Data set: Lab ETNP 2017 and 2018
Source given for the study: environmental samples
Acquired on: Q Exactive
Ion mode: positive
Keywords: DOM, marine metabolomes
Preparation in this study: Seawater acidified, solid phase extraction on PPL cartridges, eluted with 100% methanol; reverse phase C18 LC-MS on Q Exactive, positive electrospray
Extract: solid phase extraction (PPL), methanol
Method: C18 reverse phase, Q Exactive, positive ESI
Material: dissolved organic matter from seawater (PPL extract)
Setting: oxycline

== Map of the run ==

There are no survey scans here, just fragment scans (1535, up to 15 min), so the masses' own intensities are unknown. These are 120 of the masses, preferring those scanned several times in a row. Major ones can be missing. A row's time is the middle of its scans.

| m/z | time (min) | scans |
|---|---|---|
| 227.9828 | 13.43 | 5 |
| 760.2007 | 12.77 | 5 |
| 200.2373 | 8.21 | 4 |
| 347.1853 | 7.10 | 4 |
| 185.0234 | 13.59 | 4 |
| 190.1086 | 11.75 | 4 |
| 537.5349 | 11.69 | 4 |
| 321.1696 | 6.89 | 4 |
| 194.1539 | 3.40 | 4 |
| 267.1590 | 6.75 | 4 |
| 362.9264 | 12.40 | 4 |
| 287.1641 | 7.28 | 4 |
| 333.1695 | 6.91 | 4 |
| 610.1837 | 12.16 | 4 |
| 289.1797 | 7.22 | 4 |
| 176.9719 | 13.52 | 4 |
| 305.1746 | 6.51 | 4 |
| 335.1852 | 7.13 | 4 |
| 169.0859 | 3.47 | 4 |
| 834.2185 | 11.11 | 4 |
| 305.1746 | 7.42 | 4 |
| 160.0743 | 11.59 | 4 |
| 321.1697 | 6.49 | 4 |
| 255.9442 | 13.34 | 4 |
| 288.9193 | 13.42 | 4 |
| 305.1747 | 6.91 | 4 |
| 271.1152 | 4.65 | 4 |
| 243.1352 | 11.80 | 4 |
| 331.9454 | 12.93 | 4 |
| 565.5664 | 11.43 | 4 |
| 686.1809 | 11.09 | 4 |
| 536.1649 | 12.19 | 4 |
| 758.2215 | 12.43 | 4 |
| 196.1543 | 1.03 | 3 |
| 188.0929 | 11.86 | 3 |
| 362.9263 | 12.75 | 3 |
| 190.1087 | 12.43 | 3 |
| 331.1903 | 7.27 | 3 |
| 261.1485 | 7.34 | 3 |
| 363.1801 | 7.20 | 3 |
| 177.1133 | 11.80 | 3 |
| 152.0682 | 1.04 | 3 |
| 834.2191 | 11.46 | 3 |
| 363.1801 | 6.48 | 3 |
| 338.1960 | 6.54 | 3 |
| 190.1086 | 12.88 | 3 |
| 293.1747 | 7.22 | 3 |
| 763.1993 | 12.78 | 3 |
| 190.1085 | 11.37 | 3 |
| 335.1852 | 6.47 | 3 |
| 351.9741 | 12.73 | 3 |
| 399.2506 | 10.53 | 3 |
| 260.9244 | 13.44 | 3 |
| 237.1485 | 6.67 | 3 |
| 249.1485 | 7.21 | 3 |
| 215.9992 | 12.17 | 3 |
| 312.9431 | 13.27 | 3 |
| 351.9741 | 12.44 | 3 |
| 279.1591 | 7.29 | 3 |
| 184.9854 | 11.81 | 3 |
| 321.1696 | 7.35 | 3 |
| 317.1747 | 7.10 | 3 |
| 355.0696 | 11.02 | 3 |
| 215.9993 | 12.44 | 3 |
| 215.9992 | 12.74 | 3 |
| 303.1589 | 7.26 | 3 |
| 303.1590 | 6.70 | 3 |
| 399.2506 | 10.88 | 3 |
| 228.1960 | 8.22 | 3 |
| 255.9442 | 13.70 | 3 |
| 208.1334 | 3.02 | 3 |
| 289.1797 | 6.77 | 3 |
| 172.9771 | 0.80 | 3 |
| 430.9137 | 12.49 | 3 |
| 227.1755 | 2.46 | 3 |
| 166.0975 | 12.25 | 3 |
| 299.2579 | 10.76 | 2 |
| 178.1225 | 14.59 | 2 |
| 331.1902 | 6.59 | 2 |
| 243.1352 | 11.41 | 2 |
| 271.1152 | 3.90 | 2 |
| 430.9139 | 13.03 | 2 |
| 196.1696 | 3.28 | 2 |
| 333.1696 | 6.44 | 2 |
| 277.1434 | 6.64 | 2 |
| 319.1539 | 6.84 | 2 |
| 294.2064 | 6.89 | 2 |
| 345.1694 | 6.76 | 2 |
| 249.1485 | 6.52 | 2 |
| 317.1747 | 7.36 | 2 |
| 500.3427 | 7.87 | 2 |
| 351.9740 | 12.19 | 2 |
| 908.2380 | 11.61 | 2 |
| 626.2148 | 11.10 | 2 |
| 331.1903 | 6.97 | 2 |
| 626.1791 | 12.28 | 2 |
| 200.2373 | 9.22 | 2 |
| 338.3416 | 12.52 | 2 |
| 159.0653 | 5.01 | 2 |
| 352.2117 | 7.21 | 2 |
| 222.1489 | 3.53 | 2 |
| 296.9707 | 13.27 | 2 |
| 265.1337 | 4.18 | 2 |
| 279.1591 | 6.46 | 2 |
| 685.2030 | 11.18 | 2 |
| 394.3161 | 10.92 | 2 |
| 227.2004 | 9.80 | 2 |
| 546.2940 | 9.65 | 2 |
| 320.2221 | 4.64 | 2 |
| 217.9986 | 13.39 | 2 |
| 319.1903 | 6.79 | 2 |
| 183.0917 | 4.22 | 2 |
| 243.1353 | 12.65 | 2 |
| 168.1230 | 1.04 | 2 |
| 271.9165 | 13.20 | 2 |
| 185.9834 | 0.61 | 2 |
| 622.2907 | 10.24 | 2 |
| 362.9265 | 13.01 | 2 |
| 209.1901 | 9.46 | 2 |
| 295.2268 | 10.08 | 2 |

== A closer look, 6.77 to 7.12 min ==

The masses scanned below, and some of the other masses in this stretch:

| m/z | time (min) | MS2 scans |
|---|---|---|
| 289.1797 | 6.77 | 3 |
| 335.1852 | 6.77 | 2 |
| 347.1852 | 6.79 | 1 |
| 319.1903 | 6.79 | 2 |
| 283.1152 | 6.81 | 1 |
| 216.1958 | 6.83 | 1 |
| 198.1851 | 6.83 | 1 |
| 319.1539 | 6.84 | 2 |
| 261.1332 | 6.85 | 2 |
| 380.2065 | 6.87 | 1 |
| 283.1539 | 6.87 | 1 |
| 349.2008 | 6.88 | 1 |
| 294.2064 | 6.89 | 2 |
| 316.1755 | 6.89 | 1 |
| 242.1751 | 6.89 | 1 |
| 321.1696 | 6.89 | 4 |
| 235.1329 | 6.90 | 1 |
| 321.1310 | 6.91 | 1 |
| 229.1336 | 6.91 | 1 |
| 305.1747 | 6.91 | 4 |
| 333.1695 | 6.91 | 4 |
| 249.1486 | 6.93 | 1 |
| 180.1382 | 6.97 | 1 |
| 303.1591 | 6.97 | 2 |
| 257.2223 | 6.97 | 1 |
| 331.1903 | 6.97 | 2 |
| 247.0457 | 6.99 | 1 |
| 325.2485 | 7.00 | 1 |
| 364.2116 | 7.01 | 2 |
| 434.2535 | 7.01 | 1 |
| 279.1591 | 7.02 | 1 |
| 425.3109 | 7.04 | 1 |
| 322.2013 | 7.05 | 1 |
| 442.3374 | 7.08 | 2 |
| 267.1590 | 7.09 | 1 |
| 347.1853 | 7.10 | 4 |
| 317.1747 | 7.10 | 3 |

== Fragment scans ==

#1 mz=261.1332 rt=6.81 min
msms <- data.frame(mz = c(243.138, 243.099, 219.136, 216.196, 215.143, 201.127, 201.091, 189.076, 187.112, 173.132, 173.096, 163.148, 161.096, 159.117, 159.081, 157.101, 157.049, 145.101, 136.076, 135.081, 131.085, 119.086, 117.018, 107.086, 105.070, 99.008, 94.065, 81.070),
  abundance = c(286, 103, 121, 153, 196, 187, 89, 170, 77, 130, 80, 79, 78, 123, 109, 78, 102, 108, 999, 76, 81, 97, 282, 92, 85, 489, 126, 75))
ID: The ion is C12H21O6+. This scan alone may not settle the call. Some main peaks are unassigned, so the spectrum may be mixed.

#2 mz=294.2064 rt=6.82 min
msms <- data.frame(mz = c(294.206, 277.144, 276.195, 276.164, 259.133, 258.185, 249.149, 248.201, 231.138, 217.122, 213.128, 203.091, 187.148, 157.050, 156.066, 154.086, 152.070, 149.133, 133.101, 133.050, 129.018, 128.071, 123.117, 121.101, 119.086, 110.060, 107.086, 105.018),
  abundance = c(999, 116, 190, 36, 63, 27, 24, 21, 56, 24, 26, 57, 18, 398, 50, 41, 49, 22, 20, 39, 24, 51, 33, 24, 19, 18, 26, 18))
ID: The ion is C17H28NO3+.

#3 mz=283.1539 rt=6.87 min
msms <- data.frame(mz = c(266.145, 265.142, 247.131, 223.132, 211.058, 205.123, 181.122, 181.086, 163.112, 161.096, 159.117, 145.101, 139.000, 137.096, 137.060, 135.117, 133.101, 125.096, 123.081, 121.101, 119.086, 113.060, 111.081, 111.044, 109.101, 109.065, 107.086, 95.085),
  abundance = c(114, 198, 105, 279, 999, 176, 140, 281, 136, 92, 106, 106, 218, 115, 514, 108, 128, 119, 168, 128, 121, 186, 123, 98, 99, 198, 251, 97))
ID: C15H23O5+; most likely C15H22O5 as [M+H]+. No structure assigned.
Fragment ions: 205.123 = C13H17O2+; 181.122 = C11H17O2+; 181.086 = C10H13O3+; 163.112 = C11H15O+; 161.096 = C11H13O+; 159.117 = C12H15+; 145.101 = C11H13+; 137.096 = C9H13O+; 137.060 = C8H9O2+; 135.117 = C10H15+; 133.101 = C10H13+; 125.096 = C8H13O+; 123.081 = C8H11O+; 121.101 = C9H13+; 119.086 = C9H11+; 113.060 = C6H9O2+; 111.081 = C7H11O+; 111.044 = C6H7O2+; 109.101 = C8H13+; 109.065 = C7H9O+; 107.086 = C8H11+; 95.085 = C7H11+

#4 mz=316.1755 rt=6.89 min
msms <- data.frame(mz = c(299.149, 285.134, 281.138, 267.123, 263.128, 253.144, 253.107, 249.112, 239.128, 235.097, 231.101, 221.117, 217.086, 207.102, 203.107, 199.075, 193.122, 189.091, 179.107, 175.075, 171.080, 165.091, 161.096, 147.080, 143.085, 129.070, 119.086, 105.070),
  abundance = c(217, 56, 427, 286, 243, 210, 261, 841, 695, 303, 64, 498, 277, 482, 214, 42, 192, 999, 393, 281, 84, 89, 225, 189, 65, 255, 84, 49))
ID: The ion is C15H26NO6+.
Fragment ions: 299.149 = C15H23O6+; 285.134 = C14H21O6+; 281.138 = C15H21O5+; 267.123 = C14H19O5+; 263.128 = C15H19O4+; 253.144 = C14H21O4+; 253.107 = C13H17O5+; 249.112 = C14H17O4+; 239.128 = C13H19O4+; 235.097 = C13H15O4+; 231.101 = C14H15O3+; 221.117 = C13H17O3+; 217.086 = C13H13O3+; 207.102 = C12H15O3+; 203.107 = C13H15O2+; 199.075 = C13H11O2+; 193.122 = C12H17O2+; 189.091 = C12H13O2+; 179.107 = C11H15O2+; 171.080 = C12H11O+; 165.091 = C10H13O2+; 161.096 = C11H13O+; 147.080 = C10H11O+; 143.085 = C11H11+; 129.070 = C10H9+; 119.086 = C9H11+; 105.070 = C8H9+

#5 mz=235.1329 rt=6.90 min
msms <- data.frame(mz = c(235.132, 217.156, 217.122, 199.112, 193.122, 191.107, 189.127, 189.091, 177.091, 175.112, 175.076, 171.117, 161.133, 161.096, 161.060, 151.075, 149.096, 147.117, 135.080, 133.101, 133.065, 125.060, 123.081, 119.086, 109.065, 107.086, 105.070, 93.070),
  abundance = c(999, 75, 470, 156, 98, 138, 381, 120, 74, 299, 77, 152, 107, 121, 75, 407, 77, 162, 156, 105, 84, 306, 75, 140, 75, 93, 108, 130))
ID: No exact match. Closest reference: artemisinin, CC1CCC2C(C)C(=O)OC3OC4(C)CCC1C32OO4 ([M+H-H2O]+ 265.1434), shifted by -30.0106 (-CH2O). Ion formula C14H19O3+. The link is tentative.
Fragment ions: 235.132 = C14H19O3+ (precursor); 217.122 = C14H17O2+; 199.112 = C14H15O+; 191.107 = C12H15O2+; 189.127 = C13H17O+; 189.091 = C12H13O2+; 177.091 = C11H13O2+; 175.112 = C12H15O+; 171.117 = C13H15+; 161.133 = C12H17+; 161.096 = C11H13O+; 151.075 = C9H11O2+; 149.096 = C10H13O+; 147.117 = C11H15+; 135.080 = C9H11O+; 133.101 = C10H13+; 125.060 = C7H9O2+; 123.081 = C8H11O+; 119.086 = C9H11+; 109.065 = C7H9O+; 107.086 = C8H11+; 105.070 = C8H9+; 93.070 = C7H9+

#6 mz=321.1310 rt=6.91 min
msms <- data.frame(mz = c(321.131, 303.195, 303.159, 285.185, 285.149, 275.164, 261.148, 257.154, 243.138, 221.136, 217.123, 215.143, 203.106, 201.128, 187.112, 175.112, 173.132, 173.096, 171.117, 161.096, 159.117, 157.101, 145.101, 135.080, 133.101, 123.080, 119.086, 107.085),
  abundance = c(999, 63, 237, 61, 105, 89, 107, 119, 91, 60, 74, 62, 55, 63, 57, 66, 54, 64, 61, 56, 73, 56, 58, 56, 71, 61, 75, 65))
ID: Ion formula probably C15H22NaO6+.
Fragment ions: 321.131 = C15H22NaO6+ (precursor); 217.123 = C14H17O2+; 203.106 = C13H15O2+; 201.128 = C14H17O+; 187.112 = C13H15O+; 175.112 = C12H15O+; 173.132 = C13H17+; 173.096 = C12H13O+; 171.117 = C13H15+; 161.096 = C11H13O+; 159.117 = C12H15+; 157.101 = C12H13+; 145.101 = C11H13+; 135.080 = C9H11O+; 133.101 = C10H13+; 123.080 = C8H11O+; 119.086 = C9H11+; 107.085 = C8H11+

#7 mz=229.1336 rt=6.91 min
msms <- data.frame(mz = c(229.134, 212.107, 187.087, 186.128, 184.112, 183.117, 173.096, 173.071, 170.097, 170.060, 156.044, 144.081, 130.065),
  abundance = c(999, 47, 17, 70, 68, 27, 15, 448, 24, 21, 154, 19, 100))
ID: C14H17N2O+; most likely C14H16N2O as [M+H]+. No structure assigned.
Fragment ions: 229.134 = C14H17N2O+ (precursor); 212.107 = C14H14NO+; 186.128 = C13H16N+; 184.112 = C13H14N+; 173.071 = C10H9N2O+; 170.097 = C12H12N+; 170.060 = C11H8NO+; 156.044 = C10H6NO+; 144.081 = C10H10N+; 130.065 = C9H8N+
Possible structures for C14H16N2O [M+H]+ (probability): Eurotiumin D, C=CC(C)(C)c1[nH]c2ccccc2c1C(N)=O: 0.06; CC(C)=CCc1cccc2[nH]cc(C(N)=O)c12 (in silico): 0.05; other: 0.89

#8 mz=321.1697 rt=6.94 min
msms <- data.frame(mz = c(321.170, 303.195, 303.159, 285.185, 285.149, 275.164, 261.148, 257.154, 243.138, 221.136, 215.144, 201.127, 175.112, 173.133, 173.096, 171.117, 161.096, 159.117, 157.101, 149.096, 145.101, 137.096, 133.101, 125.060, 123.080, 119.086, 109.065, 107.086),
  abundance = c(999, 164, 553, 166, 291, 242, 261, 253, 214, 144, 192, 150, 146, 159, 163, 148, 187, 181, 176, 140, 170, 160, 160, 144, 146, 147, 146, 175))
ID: C18H25O5+; most likely C18H24O5 as [M+H]+. No structure assigned.
Fragment ions: 321.170 = C18H25O5+ (precursor); 303.159 = C18H23O4+; 285.149 = C18H21O3+; 275.164 = C17H23O3+; 261.148 = C16H21O3+; 257.154 = C17H21O2+; 243.138 = C16H19O2+; 215.144 = C15H19O+; 201.127 = C14H17O+; 175.112 = C12H15O+; 173.133 = C13H17+; 173.096 = C12H13O+; 171.117 = C13H15+; 161.096 = C11H13O+; 159.117 = C12H15+; 157.101 = C12H13+; 149.096 = C10H13O+; 145.101 = C11H13+; 137.096 = C9H13O+; 133.101 = C10H13+; 125.060 = C7H9O2+; 123.080 = C8H11O+; 119.086 = C9H11+; 109.065 = C7H9O+; 107.086 = C8H11+

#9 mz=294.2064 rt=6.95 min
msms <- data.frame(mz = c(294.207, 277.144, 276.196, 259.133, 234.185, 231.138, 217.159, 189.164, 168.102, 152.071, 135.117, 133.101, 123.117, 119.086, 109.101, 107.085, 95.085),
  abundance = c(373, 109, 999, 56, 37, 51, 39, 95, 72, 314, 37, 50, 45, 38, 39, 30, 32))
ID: The ion is C17H28NO3+.
Fragment ions: 294.207 = C17H28NO3+ (precursor); 276.196 = C17H26NO2+; 231.138 = C15H19O2+; 189.164 = C14H21+; 168.102 = C9H14NO2+; 152.071 = C8H10NO2+; 133.101 = C10H13+; 123.117 = C9H15+

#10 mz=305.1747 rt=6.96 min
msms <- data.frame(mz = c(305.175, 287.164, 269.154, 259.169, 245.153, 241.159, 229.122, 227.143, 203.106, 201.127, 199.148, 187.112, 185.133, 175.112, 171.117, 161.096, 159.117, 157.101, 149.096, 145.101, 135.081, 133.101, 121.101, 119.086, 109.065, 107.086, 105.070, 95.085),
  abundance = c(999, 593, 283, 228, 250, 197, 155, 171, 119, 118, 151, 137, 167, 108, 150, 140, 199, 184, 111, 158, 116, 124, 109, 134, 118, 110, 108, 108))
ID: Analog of parthenolide (C=C1C(=O)OC2C1CCC(C)=CCCC1(C)OC21); mass difference +56.0262, +C3H4O. Likely C18H24O4, observed as [M+H]+. The formula is firmer than the structure.
Fragment ions: 305.175 = C18H25O4+ (precursor); 287.164 = C18H23O3+; 269.154 = C18H21O2+; 259.169 = C17H23O2+; 245.153 = C16H21O2+; 241.159 = C17H21O+; 229.122 = C15H17O2+; 227.143 = C16H19O+; 203.106 = C13H15O2+; 201.127 = C14H17O+; 187.112 = C13H15O+; 185.133 = C14H17+; 175.112 = C12H15O+; 171.117 = C13H15+; 161.096 = C11H13O+; 159.117 = C12H15+; 157.101 = C12H13+; 149.096 = C10H13O+; 145.101 = C11H13+; 135.081 = C9H11O+; 133.101 = C10H13+; 121.101 = C9H13+; 119.086 = C9H11+; 109.065 = C7H9O+; 107.086 = C8H11+; 105.070 = C8H9+; 95.085 = C7H11+

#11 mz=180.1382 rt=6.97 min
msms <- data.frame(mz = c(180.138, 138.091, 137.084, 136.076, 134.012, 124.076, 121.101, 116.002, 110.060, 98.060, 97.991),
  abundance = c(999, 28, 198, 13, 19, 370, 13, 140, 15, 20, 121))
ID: The ion is C11H18NO+.
Fragment ions: 180.138 = C11H18NO+ (precursor); 138.091 = C8H12NO+; 137.084 = C8H11NO+•; 124.076 = C7H10NO+; 110.060 = C6H8NO+; 98.060 = C5H8NO+

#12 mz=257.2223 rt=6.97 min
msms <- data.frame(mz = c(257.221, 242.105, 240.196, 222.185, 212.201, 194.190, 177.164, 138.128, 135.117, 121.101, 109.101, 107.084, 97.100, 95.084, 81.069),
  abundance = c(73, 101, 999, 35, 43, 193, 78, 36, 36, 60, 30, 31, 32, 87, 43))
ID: C14H29N2O2+; most likely C14H28N2O2 as [M+H]+. No structure assigned. Class: Fatty Acyls.
Fragment ions: 257.221 = C14H29N2O2+ (precursor); 240.196 = C14H26NO2+; 212.201 = C13H26NO+; 194.190 = C13H24N+; 177.164 = C13H21+; 121.101 = C9H13+
Possible structures (probability): tetradecanediamide, NC(=O)CCCCCCCCCCCCC(N)=O as [M+H]+: 0.44; 13-cyanotridecanoic acid, N#CCCCCCCCCCCCCC(=O)O as [M+NH4]+: 0.07; other: 0.49

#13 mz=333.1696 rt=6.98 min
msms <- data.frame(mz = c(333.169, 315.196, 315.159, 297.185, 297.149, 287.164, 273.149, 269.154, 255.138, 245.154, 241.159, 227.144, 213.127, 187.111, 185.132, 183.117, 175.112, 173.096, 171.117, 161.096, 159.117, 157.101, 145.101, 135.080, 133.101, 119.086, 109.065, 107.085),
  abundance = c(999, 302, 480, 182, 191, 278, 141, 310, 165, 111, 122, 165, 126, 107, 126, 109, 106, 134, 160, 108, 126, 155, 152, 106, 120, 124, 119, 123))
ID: The ion is C19H25O5+.
Fragment ions: 333.169 = C19H25O5+ (precursor); 315.159 = C19H23O4+; 297.149 = C19H21O3+; 287.164 = C18H23O3+; 273.149 = C17H21O3+; 269.154 = C18H21O2+; 255.138 = C17H19O2+; 245.154 = C16H21O2+; 241.159 = C17H21O+; 227.144 = C16H19O+; 213.127 = C15H17O+; 187.111 = C13H15O+; 185.132 = C14H17+; 183.117 = C14H15+; 175.112 = C12H15O+; 173.096 = C12H13O+; 171.117 = C13H15+; 161.096 = C11H13O+; 159.117 = C12H15+; 157.101 = C12H13+; 145.101 = C11H13+; 135.080 = C9H11O+; 133.101 = C10H13+; 119.086 = C9H11+; 109.065 = C7H9O+; 107.085 = C8H11+

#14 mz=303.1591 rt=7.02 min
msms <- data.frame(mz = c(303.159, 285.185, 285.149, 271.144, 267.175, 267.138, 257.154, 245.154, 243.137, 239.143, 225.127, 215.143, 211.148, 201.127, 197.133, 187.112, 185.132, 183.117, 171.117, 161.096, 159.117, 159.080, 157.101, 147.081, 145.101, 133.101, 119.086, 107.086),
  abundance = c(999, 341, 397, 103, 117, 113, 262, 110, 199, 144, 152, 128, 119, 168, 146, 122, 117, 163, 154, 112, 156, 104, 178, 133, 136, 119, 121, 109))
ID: Appears at about the same time as scan 8, and the two masses fit one molecule, C18H24O5, as [M+H]+ there and [M+H-H2O]+ here. So this ion is probably C18H23O4+.
Fragment ions: 303.159 = C18H23O4+ (precursor); 285.149 = C18H21O3+; 267.138 = C18H19O2+; 257.154 = C17H21O2+; 245.154 = C16H21O2+; 243.137 = C16H19O2+; 239.143 = C17H19O+; 225.127 = C16H17O+; 215.143 = C15H19O+; 211.148 = C16H19+; 201.127 = C14H17O+; 197.133 = C15H17+; 187.112 = C13H15O+; 185.132 = C14H17+; 183.117 = C14H15+; 171.117 = C13H15+; 161.096 = C11H13O+; 159.117 = C12H15+; 159.080 = C11H11O+; 157.101 = C12H13+; 147.081 = C10H11O+; 145.101 = C11H13+; 133.101 = C10H13+; 119.086 = C9H11+; 107.086 = C8H11+

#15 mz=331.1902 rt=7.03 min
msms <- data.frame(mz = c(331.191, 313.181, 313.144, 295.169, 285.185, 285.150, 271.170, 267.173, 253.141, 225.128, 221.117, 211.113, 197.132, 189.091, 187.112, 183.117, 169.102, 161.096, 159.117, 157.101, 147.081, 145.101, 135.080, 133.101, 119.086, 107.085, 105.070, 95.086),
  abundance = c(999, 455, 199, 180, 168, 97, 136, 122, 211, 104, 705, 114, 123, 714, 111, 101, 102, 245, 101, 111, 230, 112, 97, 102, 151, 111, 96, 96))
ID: The ion is C20H27O4+.
Fragment ions: 331.191 = C20H27O4+ (precursor); 313.181 = C20H25O3+; 295.169 = C20H23O2+; 285.185 = C19H25O2+; 285.150 = C18H21O3+; 271.170 = C18H23O2+; 225.128 = C16H17O+; 221.117 = C13H17O3+; 197.132 = C15H17+; 189.091 = C12H13O2+; 187.112 = C13H15O+; 183.117 = C14H15+; 169.102 = C13H13+; 161.096 = C11H13O+; 159.117 = C12H15+; 157.101 = C12H13+; 147.081 = C10H11O+; 145.101 = C11H13+; 135.080 = C9H11O+; 133.101 = C10H13+; 119.086 = C9H11+; 107.085 = C8H11+; 105.070 = C8H9+; 95.086 = C7H11+

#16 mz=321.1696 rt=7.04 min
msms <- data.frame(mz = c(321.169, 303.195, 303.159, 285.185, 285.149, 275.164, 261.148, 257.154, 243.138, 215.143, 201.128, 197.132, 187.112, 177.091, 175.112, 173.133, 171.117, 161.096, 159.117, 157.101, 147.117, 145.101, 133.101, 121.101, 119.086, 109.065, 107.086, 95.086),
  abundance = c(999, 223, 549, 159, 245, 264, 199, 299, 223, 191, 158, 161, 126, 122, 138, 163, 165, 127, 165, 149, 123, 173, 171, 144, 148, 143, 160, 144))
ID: C18H25O5+; most likely C18H24O5 as [M+H]+. No structure assigned.
Fragment ions: 321.169 = C18H25O5+ (precursor); 303.159 = C18H23O4+; 285.149 = C18H21O3+; 275.164 = C17H23O3+; 261.148 = C16H21O3+; 257.154 = C17H21O2+; 243.138 = C16H19O2+; 215.143 = C15H19O+; 201.128 = C14H17O+; 197.132 = C15H17+; 187.112 = C13H15O+; 177.091 = C11H13O2+; 175.112 = C12H15O+; 173.133 = C13H17+; 171.117 = C13H15+; 161.096 = C11H13O+; 159.117 = C12H15+; 157.101 = C12H13+; 147.117 = C11H15+; 145.101 = C11H13+; 133.101 = C10H13+; 121.101 = C9H13+; 119.086 = C9H11+; 109.065 = C7H9O+; 107.086 = C8H11+; 95.086 = C7H11+

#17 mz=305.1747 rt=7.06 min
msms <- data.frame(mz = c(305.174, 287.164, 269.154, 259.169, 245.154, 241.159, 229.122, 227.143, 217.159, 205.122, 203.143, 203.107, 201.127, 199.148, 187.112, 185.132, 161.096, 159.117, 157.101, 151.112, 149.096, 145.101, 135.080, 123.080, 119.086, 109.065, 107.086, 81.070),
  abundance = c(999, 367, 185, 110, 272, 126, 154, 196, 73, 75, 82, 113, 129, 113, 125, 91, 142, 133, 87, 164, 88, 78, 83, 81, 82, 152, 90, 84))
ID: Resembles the [M+H]+ spectrum of parthenolide (C=C1C(=O)OC2C1CCC(C)=CCCC1(C)OC21, m/z 249.1485); the precursor differs by +C3H4O. Formula C18H24O4, [M+H]+. The link is tentative.
Fragment ions: 305.174 = C18H25O4+ (precursor); 287.164 = C18H23O3+; 269.154 = C18H21O2+; 259.169 = C17H23O2+; 245.154 = C16H21O2+; 241.159 = C17H21O+; 229.122 = C15H17O2+; 227.143 = C16H19O+; 217.159 = C15H21O+; 203.143 = C14H19O+; 203.107 = C13H15O2+; 201.127 = C14H17O+; 187.112 = C13H15O+; 185.132 = C14H17+; 161.096 = C11H13O+; 159.117 = C12H15+; 157.101 = C12H13+; 151.112 = C10H15O+; 149.096 = C10H13O+; 145.101 = C11H13+; 135.080 = C9H11O+; 123.080 = C8H11O+; 119.086 = C9H11+; 109.065 = C7H9O+; 107.086 = C8H11+; 81.070 = C6H9+

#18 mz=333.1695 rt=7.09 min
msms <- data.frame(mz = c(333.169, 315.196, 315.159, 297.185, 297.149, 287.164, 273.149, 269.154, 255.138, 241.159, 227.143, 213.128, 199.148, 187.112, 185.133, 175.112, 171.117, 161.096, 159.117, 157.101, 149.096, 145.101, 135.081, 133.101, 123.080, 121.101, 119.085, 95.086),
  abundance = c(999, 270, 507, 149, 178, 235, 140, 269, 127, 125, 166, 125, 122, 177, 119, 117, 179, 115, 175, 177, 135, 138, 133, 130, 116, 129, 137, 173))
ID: The ion is C19H25O5+.
Fragment ions: 333.169 = C19H25O5+ (precursor); 315.159 = C19H23O4+; 297.149 = C19H21O3+; 287.164 = C18H23O3+; 273.149 = C17H21O3+; 269.154 = C18H21O2+; 255.138 = C17H19O2+; 241.159 = C17H21O+; 227.143 = C16H19O+; 213.128 = C15H17O+; 199.148 = C15H19+; 187.112 = C13H15O+; 185.133 = C14H17+; 175.112 = C12H15O+; 171.117 = C13H15+; 161.096 = C11H13O+; 159.117 = C12H15+; 157.101 = C12H13+; 149.096 = C10H13O+; 145.101 = C11H13+; 135.081 = C9H11O+; 133.101 = C10H13+; 123.080 = C8H11O+; 121.101 = C9H13+; 119.085 = C9H11+; 95.086 = C7H11+

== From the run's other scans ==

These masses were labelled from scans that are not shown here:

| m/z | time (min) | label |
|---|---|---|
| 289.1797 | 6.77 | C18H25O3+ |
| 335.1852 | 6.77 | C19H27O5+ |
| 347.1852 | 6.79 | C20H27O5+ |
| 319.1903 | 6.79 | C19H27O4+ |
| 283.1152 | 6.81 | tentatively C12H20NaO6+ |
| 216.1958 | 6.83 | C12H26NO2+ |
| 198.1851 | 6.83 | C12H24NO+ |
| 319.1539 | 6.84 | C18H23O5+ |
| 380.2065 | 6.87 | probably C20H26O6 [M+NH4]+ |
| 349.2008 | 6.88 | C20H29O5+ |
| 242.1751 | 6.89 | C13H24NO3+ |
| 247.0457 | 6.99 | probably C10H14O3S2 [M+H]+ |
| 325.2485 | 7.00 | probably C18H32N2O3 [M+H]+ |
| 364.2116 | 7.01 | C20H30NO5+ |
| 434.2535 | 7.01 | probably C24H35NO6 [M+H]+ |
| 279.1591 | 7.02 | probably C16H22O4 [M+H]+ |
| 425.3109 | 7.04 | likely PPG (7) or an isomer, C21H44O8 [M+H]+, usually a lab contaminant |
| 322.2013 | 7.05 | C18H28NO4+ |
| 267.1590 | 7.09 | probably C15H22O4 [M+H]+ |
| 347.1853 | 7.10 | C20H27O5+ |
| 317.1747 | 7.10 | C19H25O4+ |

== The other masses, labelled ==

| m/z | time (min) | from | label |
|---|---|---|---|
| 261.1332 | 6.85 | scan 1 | probably C12H21O6+ (the spectrum may be mixed) |
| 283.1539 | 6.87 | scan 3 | probably C15H22O5 [M+H]+ |
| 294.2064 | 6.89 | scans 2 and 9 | probably C17H28NO3+ |
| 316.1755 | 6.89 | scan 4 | C15H26NO6+ |
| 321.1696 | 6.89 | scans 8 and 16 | probably C18H24O5 [M+H]+ |
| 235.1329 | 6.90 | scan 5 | C14H19O3+ |
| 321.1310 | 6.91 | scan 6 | tentatively C15H22NaO6+ |
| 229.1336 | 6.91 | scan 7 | probably C14H16N2O [M+H]+ |
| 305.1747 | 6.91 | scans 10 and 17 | probably C18H24O4 [M+H]+ |
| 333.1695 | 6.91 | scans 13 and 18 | C19H25O5+ |
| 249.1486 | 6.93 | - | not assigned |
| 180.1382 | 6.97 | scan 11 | C11H18NO+ |
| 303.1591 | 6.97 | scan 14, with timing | probably [M+H-H2O]+ of the molecule that gives 321.1696 (C18H24O5) |
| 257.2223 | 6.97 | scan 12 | probably C14H28N2O2 [M+H]+ |
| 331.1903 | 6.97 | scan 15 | C20H27O4+ |
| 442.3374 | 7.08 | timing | probably [M+NH4]+ of the molecule that gives 425.3109 (likely PPG (7) or an isomer), usually a lab contaminant |

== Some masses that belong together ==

- At 6.89 min, 2 masses probably come from one molecule, C18H24O5: 321.1696 [M+H]+ and 303.1591 [M+H-H2O]+.
- At 7.04 min, 2 masses probably come from one molecule, likely PPG (7) or an isomer (C21H44O8), usually a lab contaminant: 425.3109 [M+H]+ and 442.3374 [M+NH4]+.